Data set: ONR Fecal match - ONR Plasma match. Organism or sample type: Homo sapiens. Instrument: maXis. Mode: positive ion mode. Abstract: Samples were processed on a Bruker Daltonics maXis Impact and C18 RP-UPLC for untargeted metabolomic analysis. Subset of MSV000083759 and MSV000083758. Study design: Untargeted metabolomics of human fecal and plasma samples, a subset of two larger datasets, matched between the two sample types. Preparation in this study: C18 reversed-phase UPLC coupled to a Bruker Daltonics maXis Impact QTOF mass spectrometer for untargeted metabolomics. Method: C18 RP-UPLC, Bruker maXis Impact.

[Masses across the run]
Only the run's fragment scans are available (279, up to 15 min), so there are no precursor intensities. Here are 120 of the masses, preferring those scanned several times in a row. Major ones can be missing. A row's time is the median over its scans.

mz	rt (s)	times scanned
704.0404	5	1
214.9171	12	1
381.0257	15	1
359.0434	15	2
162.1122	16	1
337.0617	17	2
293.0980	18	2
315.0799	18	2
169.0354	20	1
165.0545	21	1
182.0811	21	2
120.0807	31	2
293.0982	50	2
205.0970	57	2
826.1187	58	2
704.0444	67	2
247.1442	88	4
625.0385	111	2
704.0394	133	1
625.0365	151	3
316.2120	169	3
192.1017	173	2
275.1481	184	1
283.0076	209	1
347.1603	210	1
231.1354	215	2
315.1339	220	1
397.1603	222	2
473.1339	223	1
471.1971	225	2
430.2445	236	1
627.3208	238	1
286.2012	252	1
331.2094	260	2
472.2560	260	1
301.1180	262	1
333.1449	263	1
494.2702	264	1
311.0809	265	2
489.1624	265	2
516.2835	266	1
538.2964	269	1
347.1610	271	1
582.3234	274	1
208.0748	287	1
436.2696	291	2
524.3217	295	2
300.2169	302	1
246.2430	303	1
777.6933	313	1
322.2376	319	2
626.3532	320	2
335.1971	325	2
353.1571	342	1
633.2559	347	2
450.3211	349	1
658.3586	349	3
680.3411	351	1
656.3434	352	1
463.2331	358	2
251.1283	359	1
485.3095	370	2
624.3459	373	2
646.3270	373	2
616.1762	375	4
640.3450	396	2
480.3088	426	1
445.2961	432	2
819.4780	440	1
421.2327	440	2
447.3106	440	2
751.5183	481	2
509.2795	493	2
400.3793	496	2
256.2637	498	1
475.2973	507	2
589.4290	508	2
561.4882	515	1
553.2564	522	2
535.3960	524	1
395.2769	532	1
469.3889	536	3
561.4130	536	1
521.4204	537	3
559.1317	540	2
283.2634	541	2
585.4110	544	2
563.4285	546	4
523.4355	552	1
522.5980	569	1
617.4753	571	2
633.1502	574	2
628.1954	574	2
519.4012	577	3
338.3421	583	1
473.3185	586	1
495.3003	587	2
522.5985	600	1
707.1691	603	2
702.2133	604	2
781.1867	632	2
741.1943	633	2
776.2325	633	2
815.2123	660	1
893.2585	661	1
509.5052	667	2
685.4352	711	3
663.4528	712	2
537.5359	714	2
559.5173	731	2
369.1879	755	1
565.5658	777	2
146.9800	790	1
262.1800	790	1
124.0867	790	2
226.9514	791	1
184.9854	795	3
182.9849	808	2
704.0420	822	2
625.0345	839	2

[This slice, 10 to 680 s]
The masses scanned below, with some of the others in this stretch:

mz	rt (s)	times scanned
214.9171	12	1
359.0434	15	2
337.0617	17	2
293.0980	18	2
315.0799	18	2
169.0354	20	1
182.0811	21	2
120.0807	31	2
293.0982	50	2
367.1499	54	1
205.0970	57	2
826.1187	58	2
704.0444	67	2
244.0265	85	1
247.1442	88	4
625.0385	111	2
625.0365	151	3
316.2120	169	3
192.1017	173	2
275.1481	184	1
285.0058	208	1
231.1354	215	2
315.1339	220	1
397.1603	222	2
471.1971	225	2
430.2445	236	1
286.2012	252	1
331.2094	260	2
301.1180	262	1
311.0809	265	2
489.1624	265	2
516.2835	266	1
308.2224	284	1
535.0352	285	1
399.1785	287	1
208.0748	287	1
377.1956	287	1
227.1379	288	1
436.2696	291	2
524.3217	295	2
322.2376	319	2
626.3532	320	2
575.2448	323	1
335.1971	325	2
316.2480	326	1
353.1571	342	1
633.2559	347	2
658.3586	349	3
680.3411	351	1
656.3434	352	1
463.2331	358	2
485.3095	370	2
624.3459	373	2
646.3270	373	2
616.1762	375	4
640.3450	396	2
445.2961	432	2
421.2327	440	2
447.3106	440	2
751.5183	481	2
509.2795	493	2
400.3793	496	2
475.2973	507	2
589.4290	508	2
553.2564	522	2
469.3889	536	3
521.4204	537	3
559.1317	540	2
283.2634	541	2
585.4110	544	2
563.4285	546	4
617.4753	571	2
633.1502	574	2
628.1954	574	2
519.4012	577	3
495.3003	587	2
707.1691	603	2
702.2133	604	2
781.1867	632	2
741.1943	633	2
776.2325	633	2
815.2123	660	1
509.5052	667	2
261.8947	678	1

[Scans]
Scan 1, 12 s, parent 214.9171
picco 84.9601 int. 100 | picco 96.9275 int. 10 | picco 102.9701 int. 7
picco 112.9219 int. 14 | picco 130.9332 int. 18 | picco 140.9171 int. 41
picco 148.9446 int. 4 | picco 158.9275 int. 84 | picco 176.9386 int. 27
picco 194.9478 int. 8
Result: Reads as inorganic or metal-containing ion.

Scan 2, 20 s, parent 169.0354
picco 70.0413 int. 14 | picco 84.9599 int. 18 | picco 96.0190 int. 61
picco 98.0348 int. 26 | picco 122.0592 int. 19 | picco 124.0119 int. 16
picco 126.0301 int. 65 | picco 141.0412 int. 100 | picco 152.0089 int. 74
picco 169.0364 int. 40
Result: [M+H]+ of C5H4N4O3, probably Uric acid, O=c1[nH]c(=O)c2[nH]c(O)nc2[nH]1.
Annotated peaks: 96.0190 C3H2N3O+ loss of C2H3NO2; 98.0348 C3H4N3O+ loss of C2HNO2; 126.0301 C4H4N3O2+ loss of HNCO; 141.0412 C4H5N4O2+ loss of CO; 169.0364 C5H5N4O3+ (precursor)
Structure candidates for C5H4N4O3 [M+H]+, most likely first: Uric acid, O=c1[nH]c(=O)c2[nH]c(O)nc2[nH]1 (84%); 2,4-dihydro-1H-pyrazolo[4,3-d]pyrimidine-3,5,7-trione, O=c1[nH]c(=O)c2[nH][nH]c(=O)c2[nH]1 (4%); other (12%)

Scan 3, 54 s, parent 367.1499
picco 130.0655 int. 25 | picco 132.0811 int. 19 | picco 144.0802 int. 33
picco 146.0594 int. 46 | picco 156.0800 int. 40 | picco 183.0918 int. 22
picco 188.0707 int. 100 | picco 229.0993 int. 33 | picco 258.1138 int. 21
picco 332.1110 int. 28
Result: [M+H]+ of C17H22N2O7; best candidate, uncertain: 1-beta-D-Glucopyranosyl-L-tryptophan, NC(Cc1cn(C2OC(CO)C(O)C(O)C2O)c2ccccc12)C(=O)O. Class: Nucleoside and nucleotide analogues.
Annotated peaks: 130.0655 C9H8N+; 132.0811 C9H10N+; 144.0802 C10H10N+; 146.0594 C9H8NO+; 156.0800 C11H10N+; 183.0918 C12H11N2+ loss of C5H12O7; 188.0707 C11H10NO2+ loss of C6H13NO5
Structure candidates for C17H22N2O7 [M+H]+, most likely first: 1-beta-D-Glucopyranosyl-L-tryptophan, NC(Cc1cn(C2OC(CO)C(O)C(O)C2O)c2ccccc12)C(=O)O (70%); Tryptophan 2-C-mannoside, NC(Cc1c(C2OC(CO)C(O)C(O)C2O)[nH]c2ccccc12)C(=O)O (9%); other (21%)

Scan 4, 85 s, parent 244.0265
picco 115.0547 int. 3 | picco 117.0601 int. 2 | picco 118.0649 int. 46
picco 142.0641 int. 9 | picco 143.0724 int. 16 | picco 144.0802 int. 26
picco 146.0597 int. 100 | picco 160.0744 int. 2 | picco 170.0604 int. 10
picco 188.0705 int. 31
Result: Fragments with one fitting formula: 118.0649 C8H8N+.

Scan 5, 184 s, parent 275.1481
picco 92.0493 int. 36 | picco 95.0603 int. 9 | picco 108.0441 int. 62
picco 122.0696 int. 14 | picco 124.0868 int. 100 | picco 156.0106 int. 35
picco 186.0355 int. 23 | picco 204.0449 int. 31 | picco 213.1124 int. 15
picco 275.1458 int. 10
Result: Fragments with one fitting formula: 124.0868 C6H10N3+, 108.0441 C6H6NO+, 95.0603 C5H7N2+, 92.0493 C6H6N+.

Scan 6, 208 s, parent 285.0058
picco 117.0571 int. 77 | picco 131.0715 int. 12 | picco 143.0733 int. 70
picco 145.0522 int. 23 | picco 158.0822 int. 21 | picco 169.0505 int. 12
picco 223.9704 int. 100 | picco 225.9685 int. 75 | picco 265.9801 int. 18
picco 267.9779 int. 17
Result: Reads as metal adduct ion.

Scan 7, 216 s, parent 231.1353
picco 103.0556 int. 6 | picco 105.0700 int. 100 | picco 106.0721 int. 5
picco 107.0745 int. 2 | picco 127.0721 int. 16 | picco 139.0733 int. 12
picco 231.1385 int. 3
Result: [M+H]+ of C11H14N6; best candidate, uncertain: 2-N-[(2-methylphenyl)methyl]-1,3,5-triazine-2,4,6-triamine, Cc1ccccc1CNc1nc(N)nc(N)n1. Class: Benzene and substituted derivatives.
Structure candidates for C11H14N6 [M+H]+, most likely first: 2-N-[(2-methylphenyl)methyl]-1,3,5-triazine-2,4,6-triamine, Cc1ccccc1CNc1nc(N)nc(N)n1 (50%); 2-N-[(4-methylphenyl)methyl]-1,3,5-triazine-2,4,6-triamine, Cc1ccc(CNc2nc(N)nc(N)n2)cc1 (4%); other (46%)

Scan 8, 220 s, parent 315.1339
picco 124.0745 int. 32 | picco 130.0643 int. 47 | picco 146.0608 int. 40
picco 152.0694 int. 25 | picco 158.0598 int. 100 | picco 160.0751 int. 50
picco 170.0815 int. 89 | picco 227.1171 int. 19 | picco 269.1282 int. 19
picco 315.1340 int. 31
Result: Ion C17H19N2O4+, likely [M+H]+ of C17H18N2O4; structure open.
Annotated peaks: 130.0643 C9H8N+ loss of C8H11NO4; 146.0608 C9H8NO+ loss of C8H11NO3; 158.0598 C10H8NO+ loss of C7H11NO3; 160.0751 C10H10NO+ loss of C7H9NO3; 170.0815 C8H12NO3+ loss of C9H7NO; 227.1171 C14H15N2O+ loss of C3H4O3; 269.1282 C16H17N2O2+ loss of CH2O2; 315.1340 C17H19N2O4+ (precursor)

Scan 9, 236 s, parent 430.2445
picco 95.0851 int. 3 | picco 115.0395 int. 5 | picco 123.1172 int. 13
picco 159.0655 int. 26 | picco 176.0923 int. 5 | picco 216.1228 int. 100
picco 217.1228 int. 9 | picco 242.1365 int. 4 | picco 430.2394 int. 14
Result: [M+H]+ of C21H35NO8, probably COC(=O)CCC(=O)OCCN1C(C)(C)CC(OC(=O)CCC(=O)OC)CC1(C)C. Class: Carboxylic acids and derivatives.
Annotated peaks: 115.0395 C5H7O3+; 123.1172 C9H15+; 159.0655 C7H11O4+; 176.0923 C7H14NO4+; 216.1228 C10H18NO4+; 217.1228 C14H17O2+; 430.2394 C21H36NO8+ (precursor)
Structure candidates for C21H35NO8 [M+H]+, most likely first: COC(=O)CCC(=O)OCCN1C(C)(C)CC(OC(=O)CCC(=O)OC)CC1(C)C (78%); other (22%)

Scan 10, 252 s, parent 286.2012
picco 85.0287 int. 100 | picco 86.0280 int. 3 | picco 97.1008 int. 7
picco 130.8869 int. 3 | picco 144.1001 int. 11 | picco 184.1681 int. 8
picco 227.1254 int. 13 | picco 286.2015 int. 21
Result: The ion is C15H28NO4+. Class: Fatty Acyls. This scan alone may not settle the call.
Annotated peaks: 85.0287 C4H5O2+; 97.1008 C7H13+ loss of C8H15NO4; 286.2015 C15H28NO4+ (precursor)

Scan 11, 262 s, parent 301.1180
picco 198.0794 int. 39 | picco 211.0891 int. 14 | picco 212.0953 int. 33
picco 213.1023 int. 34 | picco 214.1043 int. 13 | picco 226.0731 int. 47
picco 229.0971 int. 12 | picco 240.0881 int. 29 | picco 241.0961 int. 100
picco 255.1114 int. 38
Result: Ion C16H17N2O4+, likely [M+H]+ of C16H16N2O4; structure open.
Annotated peaks: 198.0794 C12H10N2O+•; 212.0953 C13H12N2O+•; 213.1023 C13H13N2O+ loss of C3H4O3; 226.0731 C13H10N2O2+•; 229.0971 C13H13N2O2+ loss of C3H4O2; 241.0961 C14H13N2O2+ loss of C2H4O2

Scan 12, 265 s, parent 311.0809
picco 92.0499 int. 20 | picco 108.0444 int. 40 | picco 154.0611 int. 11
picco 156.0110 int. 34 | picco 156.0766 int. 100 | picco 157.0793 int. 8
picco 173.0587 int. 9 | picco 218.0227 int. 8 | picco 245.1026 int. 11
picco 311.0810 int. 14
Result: [M+H]+ of C12H14N4O4S, probably Sulfadimethoxine, COc1cc(NS(=O)(=O)c2ccc(N)cc2)nc(OC)n1. Class: Benzene and substituted derivatives.
Annotated peaks: 92.0499 C6H6N+; 108.0444 C6H6NO+; 154.0611 C6H8N3O2+ loss of C6H7NO2S; 156.0110 C6H6NO2S+ loss of C6H9N3O2; 156.0766 C6H10N3O2+ loss of C6H5NO2S; 218.0227 C6H8N3O4S+ loss of C6H7N; 245.1026 C12H13N4O2+ loss of H2O2S; 311.0810 C12H15N4O4S+ (precursor)
Structure candidates for C12H14N4O4S [M+H]+, most likely first: Sulfadimethoxine, COc1cc(NS(=O)(=O)c2ccc(N)cc2)nc(OC)n1 (79%); sulphamoprine, COc1cc(OC)nc(NS(=O)(=O)c2ccc(N)cc2)n1 (9%); Sulfadoxine, COc1ncnc(NS(=O)(=O)c2ccc(N)cc2)c1OC (5%); other (7%)

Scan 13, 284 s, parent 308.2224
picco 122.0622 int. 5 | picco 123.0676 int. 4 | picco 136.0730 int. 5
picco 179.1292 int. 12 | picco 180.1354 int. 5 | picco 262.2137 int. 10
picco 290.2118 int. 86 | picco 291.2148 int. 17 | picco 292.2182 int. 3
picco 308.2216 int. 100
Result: Ion C18H30NO3+, likely [M+H]+ of C18H29NO3; structure open. This scan alone may not settle the call.
Annotated peaks: 290.2118 C18H28NO2+ loss of H2O; 308.2216 C18H30NO3+ (precursor)
Structure candidates for C18H29NO3 [M+H]+, most likely first: 1-hydroxy-12-(5-hydroxy-6-methylpyridin-2-yl)dodecan-6-one, Cc1nc(CCCCCCC(=O)CCCCCO)ccc1O (5%); 12-(4-hydroxyanilino)dodecanoic acid, O=C(O)CCCCCCCCCCCNc1ccc(O)cc1 (3%); O=C(O)CC1(CN2CC3(CCCCC3)CC2=O)CCCCC1 (3%); other (89%)

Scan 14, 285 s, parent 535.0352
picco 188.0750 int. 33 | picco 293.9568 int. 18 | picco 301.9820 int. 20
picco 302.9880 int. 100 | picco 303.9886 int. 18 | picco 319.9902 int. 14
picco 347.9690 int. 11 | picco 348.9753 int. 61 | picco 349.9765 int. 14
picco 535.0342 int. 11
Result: Candidate ion formulas, none certain: C14H21N2O16P2+, score 0.17.

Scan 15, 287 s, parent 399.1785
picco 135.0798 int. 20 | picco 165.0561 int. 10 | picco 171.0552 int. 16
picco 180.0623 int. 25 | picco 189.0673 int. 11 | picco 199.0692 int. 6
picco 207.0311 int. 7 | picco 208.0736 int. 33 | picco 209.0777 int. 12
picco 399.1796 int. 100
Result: [M+Na]+ of C21H28O6; best candidate, uncertain: Bisphenol A bis(2,3-dihydroxypropyl) ether, CC(C)(c1ccc(OCC(O)CO)cc1)c1ccc(OCC(O)CO)cc1. This scan alone may not settle the call.
Annotated peaks: 135.0798 C9H11O+; 208.0736 C11H12O4+•; 399.1796 C21H28NaO6+ (precursor)
Structure candidates for C21H28O6 [M+Na]+, most likely first: Bisphenol A bis(2,3-dihydroxypropyl) ether, CC(C)(c1ccc(OCC(O)CO)cc1)c1ccc(OCC(O)CO)cc1 (67%); other (33%)

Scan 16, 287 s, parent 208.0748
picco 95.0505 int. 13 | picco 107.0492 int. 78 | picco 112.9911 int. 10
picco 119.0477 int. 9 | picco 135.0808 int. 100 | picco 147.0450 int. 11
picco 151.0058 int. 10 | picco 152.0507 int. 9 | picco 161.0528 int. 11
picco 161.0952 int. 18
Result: Fragments with one fitting formula: 135.0808 C9H11O+, 107.0492 C7H7O+.

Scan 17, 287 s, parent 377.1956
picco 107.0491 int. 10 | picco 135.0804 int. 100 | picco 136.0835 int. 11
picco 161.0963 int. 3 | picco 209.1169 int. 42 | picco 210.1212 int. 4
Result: Elutes with scan 15, and the two masses fit one molecule, C21H28O6, as [M+Na]+ there and [M+H]+ here. [M+H]+ of C21H28O6, probably Bisphenol A bis(2,3-dihydroxypropyl) ether, CC(C)(c1ccc(OCC(O)CO)cc1)c1ccc(OCC(O)CO)cc1. Class: Benzene and substituted derivatives.
Annotated peaks: 107.0491 C7H7O+; 135.0804 C9H11O+; 209.1169 C12H17O3+ loss of C9H12O3
Structure candidates for C21H28O6 [M+H]+, most likely first: Bisphenol A bis(2,3-dihydroxypropyl) ether, CC(C)(c1ccc(OCC(O)CO)cc1)c1ccc(OCC(O)CO)cc1 (85%); other (15%)

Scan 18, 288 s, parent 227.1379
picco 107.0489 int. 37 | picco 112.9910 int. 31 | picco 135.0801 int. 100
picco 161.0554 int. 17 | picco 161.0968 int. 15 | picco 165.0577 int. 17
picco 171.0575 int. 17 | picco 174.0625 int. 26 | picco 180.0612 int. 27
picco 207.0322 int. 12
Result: Fragments with one fitting formula: 107.0489 C7H7O+.

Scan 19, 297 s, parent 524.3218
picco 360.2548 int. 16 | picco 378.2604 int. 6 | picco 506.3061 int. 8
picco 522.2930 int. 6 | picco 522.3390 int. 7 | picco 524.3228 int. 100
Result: Ion formula probably C28H46NO8+.
Annotated peaks: 360.2548 C22H34NO3+ loss of C6H12O5; 524.3228 C28H46NO8+ (precursor)
Structure candidates for C28H45NO8 [M+H]+, most likely first: CC1CCC2N(C1)CC1C(C(O)C(O)C3(O)C1CC14OC5(CO)C(O)CCC1(C)C5CC(O)C34)C2(C)O (19%); CC1CCC2N(C1)CC1C(C(O)C(O)C3(O)C1CC14COC5(O)C(O)CCC1(C)C5CC(O)C34)C2(C)O (8%); other (73%)

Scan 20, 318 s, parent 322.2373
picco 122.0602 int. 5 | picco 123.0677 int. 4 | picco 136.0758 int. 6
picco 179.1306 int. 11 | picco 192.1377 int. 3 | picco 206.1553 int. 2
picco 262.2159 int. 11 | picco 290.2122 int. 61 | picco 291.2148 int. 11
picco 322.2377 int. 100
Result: Tentatively methyl 12-(5-hydroxy-6-methyl-2-pyridinyl)dodecanoate, COC(=O)CCCCCCCCCCCc1ccc(O)c(C)n1 or a related isomer (C19H31NO3, [M+H]+).
Annotated peaks: 122.0602 C7H8NO+; 136.0758 C8H10NO+ loss of C11H22O2; 179.1306 C11H17NO+•; 192.1377 C12H18NO+ loss of C7H14O2; 262.2159 C17H28NO+ loss of C2H4O2; 290.2122 C18H28NO2+ loss of CH4O; 322.2377 C19H32NO3+ (precursor)
Structure candidates for C19H31NO3 [M+H]+, most likely first: methyl 12-(5-hydroxy-6-methyl-2-pyridinyl)dodecanoate, COC(=O)CCCCCCCCCCCc1ccc(O)c(C)n1 (27%); other (73%)

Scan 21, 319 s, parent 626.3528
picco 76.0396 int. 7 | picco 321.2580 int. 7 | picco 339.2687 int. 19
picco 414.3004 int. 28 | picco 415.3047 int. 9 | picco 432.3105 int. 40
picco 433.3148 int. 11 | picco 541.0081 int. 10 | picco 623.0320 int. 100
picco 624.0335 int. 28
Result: Ion C32H52NO11+, likely [M+H]+ of C32H51NO11; structure open. Some main peaks are unassigned, so the spectrum may be mixed.

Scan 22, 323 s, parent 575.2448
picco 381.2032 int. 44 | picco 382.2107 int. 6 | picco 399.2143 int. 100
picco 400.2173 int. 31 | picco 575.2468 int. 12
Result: Ion C28H40NaO11+, likely [M+Na]+ of C28H40O11; structure open.
Annotated peaks: 381.2032 C22H30NaO4+ loss of C6H10O7; 399.2143 C22H32NaO5+ loss of C6H8O6; 575.2468 C28H40NaO11+ (precursor)

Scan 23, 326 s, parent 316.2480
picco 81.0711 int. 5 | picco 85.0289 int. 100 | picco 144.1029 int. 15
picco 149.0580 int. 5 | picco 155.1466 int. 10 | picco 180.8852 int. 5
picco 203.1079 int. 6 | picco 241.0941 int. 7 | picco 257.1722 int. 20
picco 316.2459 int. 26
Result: Fragments with one fitting formula: 85.0289 C4H5O2+. Candidate ion formulas, none certain: C17H34NO4+, score 0.14. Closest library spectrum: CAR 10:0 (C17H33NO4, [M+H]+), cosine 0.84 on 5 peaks; too weak to name it.

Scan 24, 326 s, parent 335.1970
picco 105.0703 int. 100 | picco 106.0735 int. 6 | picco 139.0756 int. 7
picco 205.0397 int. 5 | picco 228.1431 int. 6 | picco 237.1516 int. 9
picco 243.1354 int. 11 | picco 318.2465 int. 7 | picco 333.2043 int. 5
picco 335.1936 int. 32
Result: Fragments with one fitting formula: 139.0756 C8H11O2+, 105.0703 C8H9+. Candidate ion formulas, none certain: C18H27N2O4+, score 0.21.

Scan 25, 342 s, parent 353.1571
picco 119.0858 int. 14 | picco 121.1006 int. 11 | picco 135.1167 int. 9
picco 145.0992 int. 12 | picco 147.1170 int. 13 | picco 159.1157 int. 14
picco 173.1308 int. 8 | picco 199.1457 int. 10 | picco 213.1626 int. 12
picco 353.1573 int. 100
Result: Fragments with one fitting formula: 147.1170 C11H15+, 135.1167 C10H15+, 121.1006 C9H13+, 119.0858 C9H11+.

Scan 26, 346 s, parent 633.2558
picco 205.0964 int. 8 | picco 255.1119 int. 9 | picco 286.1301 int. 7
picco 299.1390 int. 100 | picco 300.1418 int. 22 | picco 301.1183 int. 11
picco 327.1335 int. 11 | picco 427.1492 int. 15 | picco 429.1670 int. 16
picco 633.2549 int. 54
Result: Ion formula probably C33H37N4O9+.
Annotated peaks: 205.0964 C11H13N2O2+; 255.1119 C15H15N2O2+; 299.1390 C17H19N2O3+; 301.1183 C16H17N2O4+; 327.1335 C18H19N2O4+; 427.1492 C22H23N2O7+; 429.1670 C22H25N2O7+; 633.2549 C33H37N4O9+ (precursor)

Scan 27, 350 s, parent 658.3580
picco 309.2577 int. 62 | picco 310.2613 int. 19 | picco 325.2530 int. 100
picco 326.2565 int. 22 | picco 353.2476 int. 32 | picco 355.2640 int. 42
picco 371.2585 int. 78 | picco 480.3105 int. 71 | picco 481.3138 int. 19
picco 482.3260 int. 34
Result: Mass differences fit C6H8O6 to 482.3260.

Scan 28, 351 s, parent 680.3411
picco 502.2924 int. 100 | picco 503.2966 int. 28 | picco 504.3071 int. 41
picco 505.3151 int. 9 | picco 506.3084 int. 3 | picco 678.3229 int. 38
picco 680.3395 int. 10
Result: Mass differences fit C6H8O6 to 504.3071. Candidate ion formulas, none certain: C36H51NNaO10+, score 0.45.

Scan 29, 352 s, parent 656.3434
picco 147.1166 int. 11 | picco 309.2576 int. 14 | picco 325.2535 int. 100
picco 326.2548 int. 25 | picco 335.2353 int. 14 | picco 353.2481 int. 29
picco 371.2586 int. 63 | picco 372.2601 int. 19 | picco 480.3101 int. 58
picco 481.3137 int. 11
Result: Mass differences fit C6H8O6 to 480.3101. Fragments with one fitting formula: 147.1166 C11H15+.

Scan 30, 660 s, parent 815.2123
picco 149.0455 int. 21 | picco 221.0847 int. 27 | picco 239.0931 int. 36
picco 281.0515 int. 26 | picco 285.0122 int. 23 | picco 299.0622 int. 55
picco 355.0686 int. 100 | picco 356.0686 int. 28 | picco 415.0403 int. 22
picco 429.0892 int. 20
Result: Fragments with one fitting formula: 149.0455 C6H5N4O+.

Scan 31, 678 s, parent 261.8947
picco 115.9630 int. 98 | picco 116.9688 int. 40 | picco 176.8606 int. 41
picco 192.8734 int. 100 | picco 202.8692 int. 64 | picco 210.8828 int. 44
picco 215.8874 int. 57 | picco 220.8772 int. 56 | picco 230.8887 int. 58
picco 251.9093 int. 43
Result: Reads as inorganic or metal-containing ion.

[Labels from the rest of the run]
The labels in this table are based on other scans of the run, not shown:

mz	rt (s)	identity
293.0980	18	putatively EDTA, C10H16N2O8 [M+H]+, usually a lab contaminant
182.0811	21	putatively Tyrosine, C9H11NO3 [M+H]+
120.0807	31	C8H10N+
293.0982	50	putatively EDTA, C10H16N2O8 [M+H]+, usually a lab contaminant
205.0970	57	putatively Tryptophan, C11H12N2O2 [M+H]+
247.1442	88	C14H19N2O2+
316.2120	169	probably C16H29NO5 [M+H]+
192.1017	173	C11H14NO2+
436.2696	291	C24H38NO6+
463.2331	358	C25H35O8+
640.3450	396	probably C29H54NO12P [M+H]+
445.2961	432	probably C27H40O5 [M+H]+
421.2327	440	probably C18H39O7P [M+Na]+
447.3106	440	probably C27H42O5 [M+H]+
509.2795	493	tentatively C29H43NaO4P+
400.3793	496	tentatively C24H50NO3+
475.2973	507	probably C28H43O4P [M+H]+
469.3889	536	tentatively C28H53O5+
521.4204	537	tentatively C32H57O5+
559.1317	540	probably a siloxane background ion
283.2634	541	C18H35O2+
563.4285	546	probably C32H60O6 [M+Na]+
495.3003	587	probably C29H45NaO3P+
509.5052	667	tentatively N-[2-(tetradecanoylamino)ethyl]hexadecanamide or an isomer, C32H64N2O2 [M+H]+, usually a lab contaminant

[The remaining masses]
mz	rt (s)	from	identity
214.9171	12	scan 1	probably an inorganic or metal-containing ion
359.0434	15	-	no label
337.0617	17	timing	probably [M+2Na-H]+ of the molecule that gives 293.0980 (putatively EDTA), usually a lab contaminant
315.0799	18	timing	probably [M+Na]+ of the molecule that gives 293.0980 (putatively EDTA), usually a lab contaminant
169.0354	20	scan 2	likely Uric acid, C5H4N4O3 [M+H]+
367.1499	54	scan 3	tentatively 1-beta-D-Glucopyranosyl-L-tryptophan, C17H22N2O7 [M+H]+
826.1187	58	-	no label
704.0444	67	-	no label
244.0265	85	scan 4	no label
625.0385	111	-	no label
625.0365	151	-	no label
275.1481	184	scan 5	no label
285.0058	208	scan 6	probably a metal adduct ion
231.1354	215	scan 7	tentatively 2-N-[(2-methylphenyl)methyl]-1,3,5-triazine-2,4,6-triamine, C11H14N6 [M+H]+
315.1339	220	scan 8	probably C17H18N2O4 [M+H]+
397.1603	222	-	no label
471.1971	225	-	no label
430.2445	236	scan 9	likely COC(=O)CCC(=O)OCCN1C(C)(C)CC(OC(=O)CCC(=O)OC)CC1(C)C, C21H35NO8 [M+H]+, usually a lab contaminant
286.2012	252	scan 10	probably C15H28NO4+
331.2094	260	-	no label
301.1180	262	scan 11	probably C16H16N2O4 [M+H]+
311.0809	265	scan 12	likely Sulfadimethoxine, C12H14N4O4S [M+H]+, often an added standard
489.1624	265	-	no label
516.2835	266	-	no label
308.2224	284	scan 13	probably C18H29NO3 [M+H]+
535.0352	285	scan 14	no label
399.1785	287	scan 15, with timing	probably [M+Na]+ of the molecule that gives 377.1956 (likely Bisphenol A bis(2,3-dihydroxypropyl) ether), usually a lab contaminant
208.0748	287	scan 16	no label
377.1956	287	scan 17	likely Bisphenol A bis(2,3-dihydroxypropyl) ether, C21H28O6 [M+H]+, usually a lab contaminant
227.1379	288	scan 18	no label
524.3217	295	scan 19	tentatively C28H46NO8+
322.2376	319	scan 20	tentatively methyl 12-(5-hydroxy-6-methyl-2-pyridinyl)dodecanoate or an isomer, C19H31NO3 [M+H]+
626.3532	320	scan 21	probably C32H51NO11 [M+H]+ (the spectrum may be mixed)
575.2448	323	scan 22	probably C28H40O11 [M+Na]+
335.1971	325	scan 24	no label
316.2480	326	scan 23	no label
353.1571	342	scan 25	no label
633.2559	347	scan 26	tentatively C33H37N4O9+
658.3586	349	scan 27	no label
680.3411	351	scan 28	no label
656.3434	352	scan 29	no label
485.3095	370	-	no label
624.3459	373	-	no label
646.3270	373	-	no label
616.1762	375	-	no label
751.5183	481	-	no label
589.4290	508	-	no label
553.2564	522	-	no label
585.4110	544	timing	probably [M+2Na-H]+ of the molecule that gives 563.4285 (C32H60O6)
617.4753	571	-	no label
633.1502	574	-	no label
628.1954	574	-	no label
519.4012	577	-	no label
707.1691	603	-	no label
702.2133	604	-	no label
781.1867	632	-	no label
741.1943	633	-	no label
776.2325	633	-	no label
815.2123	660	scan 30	no label
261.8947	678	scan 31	probably an inorganic or metal-containing ion

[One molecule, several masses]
- At 18 s, 3 masses probably come from one molecule, putatively EDTA (C10H16N2O8), usually a lab contaminant: 293.0980 [M+H]+, 315.0799 [M+Na]+ and 337.0617 [M+2Na-H]+.
- At 287 s, 2 masses probably come from one molecule, likely Bisphenol A bis(2,3-dihydroxypropyl) ether (C21H28O6), usually a lab contaminant: 377.1956 [M+H]+ and 399.1785 [M+Na]+.
- At 546 s, 2 masses probably come from one molecule, C32H60O6: 563.4285 [M+Na]+ and 585.4110 [M+2Na-H]+.